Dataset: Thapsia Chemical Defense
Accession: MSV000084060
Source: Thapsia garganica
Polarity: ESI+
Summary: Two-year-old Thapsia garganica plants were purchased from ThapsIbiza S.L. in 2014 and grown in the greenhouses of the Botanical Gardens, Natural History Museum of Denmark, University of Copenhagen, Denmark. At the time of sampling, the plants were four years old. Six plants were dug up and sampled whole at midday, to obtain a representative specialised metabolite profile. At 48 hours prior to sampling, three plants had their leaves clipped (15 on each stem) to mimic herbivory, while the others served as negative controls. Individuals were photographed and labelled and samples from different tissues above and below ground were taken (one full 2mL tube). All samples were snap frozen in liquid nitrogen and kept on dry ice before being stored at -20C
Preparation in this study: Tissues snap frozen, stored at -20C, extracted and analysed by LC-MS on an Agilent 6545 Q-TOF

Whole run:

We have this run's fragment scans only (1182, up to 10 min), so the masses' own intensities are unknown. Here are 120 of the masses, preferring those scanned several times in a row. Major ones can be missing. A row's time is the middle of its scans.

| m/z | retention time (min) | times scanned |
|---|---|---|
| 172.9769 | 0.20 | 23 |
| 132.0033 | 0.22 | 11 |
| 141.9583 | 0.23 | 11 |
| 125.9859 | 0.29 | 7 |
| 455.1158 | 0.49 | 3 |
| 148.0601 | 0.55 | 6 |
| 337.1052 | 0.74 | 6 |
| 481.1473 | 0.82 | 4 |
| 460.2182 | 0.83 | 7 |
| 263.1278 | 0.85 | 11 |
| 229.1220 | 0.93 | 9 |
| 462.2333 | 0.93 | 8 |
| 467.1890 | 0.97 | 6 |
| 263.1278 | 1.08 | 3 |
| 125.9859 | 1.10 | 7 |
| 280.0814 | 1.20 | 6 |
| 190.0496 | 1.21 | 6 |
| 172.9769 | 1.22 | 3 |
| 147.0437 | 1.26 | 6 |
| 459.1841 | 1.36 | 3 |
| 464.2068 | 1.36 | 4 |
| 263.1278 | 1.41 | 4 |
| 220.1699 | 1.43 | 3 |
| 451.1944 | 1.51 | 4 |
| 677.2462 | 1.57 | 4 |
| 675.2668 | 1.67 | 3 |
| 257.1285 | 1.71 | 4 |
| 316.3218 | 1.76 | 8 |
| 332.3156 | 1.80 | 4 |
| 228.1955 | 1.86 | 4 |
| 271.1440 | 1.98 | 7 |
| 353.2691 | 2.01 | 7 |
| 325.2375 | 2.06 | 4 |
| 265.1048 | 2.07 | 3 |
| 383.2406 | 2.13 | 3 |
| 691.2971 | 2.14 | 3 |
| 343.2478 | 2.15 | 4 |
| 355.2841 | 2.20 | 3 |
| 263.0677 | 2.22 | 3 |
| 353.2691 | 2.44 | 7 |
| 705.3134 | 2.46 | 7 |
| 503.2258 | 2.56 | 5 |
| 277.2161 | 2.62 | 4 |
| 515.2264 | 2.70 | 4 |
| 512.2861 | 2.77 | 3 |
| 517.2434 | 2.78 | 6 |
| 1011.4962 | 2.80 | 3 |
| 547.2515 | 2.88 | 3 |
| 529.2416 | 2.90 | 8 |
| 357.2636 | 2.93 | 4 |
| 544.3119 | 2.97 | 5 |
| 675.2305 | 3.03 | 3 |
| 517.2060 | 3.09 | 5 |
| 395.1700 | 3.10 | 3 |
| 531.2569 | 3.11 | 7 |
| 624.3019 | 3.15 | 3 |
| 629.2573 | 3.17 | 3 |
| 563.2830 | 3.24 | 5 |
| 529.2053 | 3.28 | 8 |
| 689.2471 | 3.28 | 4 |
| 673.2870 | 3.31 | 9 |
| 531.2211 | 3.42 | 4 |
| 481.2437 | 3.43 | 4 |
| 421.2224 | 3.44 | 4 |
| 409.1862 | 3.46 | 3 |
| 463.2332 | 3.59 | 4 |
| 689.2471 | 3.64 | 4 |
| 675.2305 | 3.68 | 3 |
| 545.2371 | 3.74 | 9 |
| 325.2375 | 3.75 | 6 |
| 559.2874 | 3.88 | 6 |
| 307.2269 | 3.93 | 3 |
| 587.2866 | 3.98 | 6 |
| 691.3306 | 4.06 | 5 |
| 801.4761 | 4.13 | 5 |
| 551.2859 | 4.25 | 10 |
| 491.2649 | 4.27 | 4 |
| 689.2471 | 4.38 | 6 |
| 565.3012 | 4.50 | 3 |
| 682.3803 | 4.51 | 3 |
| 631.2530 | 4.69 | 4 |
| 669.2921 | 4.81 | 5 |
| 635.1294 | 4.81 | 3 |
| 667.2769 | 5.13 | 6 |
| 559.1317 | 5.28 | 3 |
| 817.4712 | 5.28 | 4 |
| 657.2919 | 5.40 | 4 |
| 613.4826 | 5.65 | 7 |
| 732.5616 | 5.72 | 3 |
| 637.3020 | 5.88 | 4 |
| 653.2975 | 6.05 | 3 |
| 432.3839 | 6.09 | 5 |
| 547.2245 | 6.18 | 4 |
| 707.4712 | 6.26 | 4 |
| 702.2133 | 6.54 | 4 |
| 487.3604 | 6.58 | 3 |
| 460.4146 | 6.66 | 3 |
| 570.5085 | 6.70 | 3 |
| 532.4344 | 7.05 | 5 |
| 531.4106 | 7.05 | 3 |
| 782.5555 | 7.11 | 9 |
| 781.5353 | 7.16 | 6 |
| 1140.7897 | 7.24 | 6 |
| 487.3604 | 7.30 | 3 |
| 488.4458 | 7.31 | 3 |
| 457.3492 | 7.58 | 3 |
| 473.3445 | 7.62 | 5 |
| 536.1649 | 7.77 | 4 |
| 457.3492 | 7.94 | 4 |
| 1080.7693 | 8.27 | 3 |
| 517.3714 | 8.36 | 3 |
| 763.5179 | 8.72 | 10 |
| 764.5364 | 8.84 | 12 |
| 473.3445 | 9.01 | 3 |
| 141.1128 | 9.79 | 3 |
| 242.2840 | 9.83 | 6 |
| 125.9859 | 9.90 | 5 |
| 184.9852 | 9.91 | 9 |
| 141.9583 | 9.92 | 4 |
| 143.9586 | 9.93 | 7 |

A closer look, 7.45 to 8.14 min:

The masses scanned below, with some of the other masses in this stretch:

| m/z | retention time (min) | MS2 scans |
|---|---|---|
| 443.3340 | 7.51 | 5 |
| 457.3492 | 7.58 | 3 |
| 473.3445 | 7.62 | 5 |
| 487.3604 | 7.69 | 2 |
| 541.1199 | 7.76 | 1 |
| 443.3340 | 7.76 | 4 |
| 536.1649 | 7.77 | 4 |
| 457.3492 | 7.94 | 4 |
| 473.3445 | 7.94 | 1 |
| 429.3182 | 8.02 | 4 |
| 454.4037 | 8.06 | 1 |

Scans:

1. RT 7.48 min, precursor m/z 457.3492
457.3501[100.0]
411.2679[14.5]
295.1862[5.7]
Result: Tentative composition C24H50NaO6+. This scan alone may not settle the call.

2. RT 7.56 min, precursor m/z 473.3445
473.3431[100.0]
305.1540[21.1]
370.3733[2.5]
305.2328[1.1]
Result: Likely Hexaethylene glycol monododecyl ether, CCCCCCCCCCCCOCCOCCOCCOCCOCCOCCO or a close isomer (C24H50O7, [M+Na]+). Confidence 0.70. Likely class: Organooxygen compounds.
Fragment ions:
- 473.3431 C24H50NaO7+ precursor
- 305.2328 C16H33O5+
- 305.1540 C12H26NaO7+

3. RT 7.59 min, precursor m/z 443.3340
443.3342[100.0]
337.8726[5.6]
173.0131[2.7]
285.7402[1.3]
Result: Tentative composition C23H48NaO6+. This scan alone may not settle the call.

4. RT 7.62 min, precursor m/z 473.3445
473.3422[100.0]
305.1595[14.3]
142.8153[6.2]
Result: Tentative composition C24H50NaO7+. This scan alone may not settle the call.

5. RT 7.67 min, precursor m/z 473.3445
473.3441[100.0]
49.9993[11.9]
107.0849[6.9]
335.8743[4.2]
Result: Tentative composition C24H50NaO7+. Confidence 0.72. Likely class: Organooxygen compounds. This scan alone may not settle the call.
Ranked candidates for C24H50O7 [M+Na]+:
- Hexaethylene glycol monododecyl ether, CCCCCCCCCCCCOCCOCCOCCOCCOCCOCCO (0.22)
- CC(C)CC(C)CC(CC(C)C)OCCOCCOCCOCCOCCOCCO (0.05)
- something else (0.73)
Fragment ions:
- 473.3441 C24H50NaO7+ precursor
- 107.0849 C8H11+

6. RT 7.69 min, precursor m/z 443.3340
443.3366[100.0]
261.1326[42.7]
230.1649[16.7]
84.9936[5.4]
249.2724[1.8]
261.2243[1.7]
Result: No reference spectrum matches. Formula candidates: C25H47O6+, score 0.09.

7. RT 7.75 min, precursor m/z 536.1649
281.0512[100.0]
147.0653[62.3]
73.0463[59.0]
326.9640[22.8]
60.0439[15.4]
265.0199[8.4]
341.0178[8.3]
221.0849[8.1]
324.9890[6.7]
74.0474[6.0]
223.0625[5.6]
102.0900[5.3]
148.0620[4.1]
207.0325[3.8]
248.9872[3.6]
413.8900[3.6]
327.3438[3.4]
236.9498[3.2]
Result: Reads as siloxane background ion. Confidence 0.95.

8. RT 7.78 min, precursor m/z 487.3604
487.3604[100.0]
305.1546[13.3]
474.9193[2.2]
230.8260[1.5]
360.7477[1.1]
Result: Tentatively CCCCCCCCCCCCCOCCOCCOCCOCCOCCOCCO or a related isomer (C25H52O7, [M+Na]+). Confidence 0.54. Likely class: Organooxygen compounds.
Fragment ions:
- 487.3604 C25H52NaO7+ precursor
- 305.1546 C12H26NaO7+

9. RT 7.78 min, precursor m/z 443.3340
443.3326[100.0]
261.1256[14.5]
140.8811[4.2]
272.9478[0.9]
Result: Tentative composition C23H48NaO6+. This scan alone may not settle the call.

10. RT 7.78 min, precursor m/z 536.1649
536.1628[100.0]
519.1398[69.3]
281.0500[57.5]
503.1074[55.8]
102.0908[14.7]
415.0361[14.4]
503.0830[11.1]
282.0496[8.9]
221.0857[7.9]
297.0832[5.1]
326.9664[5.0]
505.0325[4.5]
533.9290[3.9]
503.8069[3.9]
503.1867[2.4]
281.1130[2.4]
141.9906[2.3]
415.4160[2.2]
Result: Reads as siloxane background ion. Confidence 0.95.

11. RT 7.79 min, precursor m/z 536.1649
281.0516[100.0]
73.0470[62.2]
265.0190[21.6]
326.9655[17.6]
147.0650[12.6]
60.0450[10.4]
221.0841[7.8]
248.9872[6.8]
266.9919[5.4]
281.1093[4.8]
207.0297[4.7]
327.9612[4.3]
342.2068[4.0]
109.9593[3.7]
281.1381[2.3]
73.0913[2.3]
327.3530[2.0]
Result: Reads as siloxane background ion. Confidence 0.95.

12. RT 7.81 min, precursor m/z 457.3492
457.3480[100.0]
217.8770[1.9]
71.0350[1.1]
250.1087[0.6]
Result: Tentative composition C24H50NaO6+. This scan alone may not settle the call.

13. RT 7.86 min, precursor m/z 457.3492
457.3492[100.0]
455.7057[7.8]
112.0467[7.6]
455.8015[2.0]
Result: Tentative composition C24H50NaO6+. This scan alone may not settle the call.

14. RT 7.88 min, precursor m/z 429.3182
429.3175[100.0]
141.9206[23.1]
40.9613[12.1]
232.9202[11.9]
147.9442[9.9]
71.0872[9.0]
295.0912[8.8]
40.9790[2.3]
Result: Tentative composition C22H46NaO6+. This scan alone may not settle the call.

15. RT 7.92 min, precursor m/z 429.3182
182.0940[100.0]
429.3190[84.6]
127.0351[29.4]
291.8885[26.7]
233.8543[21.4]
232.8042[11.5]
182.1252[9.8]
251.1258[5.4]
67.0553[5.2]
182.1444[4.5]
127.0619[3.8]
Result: Tentative composition C22H46NaO6+. This scan alone may not settle the call.

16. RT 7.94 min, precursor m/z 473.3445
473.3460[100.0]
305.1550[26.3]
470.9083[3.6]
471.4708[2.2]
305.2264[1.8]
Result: Likely formula C24H50O7 ([M+Na]+, ion C24H50NaO7+). Confidence 0.71. Likely class: Organooxygen compounds.
Ranked candidates for C24H50O7 [M+Na]+:
- Hexaethylene glycol monododecyl ether, CCCCCCCCCCCCOCCOCCOCCOCCOCCOCCO (0.24)
- something else (0.76)
Fragment ions:
- 473.3460 C24H50NaO7+ precursor
- 305.1550 C12H26NaO7+

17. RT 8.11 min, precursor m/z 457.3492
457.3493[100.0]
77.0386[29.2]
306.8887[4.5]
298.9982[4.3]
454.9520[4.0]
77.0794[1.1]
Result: Tentative composition C24H50NaO6+. This scan alone may not settle the call. Confidence 0.79.
Ranked candidates for C24H50O6 [M+Na]+:
- CCCCCCCCCCCCCCOCCOCCOCCOCCOCCO (0.16)
- something else (0.84)
Fragment ions:
- 457.3493 C24H50NaO6+ precursor
- 77.0386 C6H5+

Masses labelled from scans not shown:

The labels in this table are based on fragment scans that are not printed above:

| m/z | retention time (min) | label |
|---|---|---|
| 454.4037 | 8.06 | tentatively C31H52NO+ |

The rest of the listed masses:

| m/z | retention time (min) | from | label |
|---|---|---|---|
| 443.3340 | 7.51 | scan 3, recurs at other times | tentatively C23H48NaO6+ (perhaps background, or a peak's tail) |
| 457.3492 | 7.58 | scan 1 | tentatively C24H50NaO6+ |
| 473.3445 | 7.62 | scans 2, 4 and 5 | likely Hexaethylene glycol monododecyl ether or an isomer, C24H50O7 [M+Na]+, usually a lab contaminant |
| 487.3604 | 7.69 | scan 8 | tentatively CCCCCCCCCCCCCOCCOCCOCCOCCOCCOCCO or an isomer, C25H52O7 [M+Na]+, usually a lab contaminant |
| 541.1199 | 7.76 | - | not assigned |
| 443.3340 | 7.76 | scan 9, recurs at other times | tentatively C23H48NaO6+ (perhaps background, or a peak's tail) |
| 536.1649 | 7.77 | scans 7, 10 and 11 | probably a siloxane background ion |
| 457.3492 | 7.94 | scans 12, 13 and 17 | tentatively C24H50NaO6+ |
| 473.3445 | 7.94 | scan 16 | probably C24H50O7 [M+Na]+ |
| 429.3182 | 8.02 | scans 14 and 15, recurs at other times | tentatively C22H46NaO6+ (perhaps background, or a peak's tail) |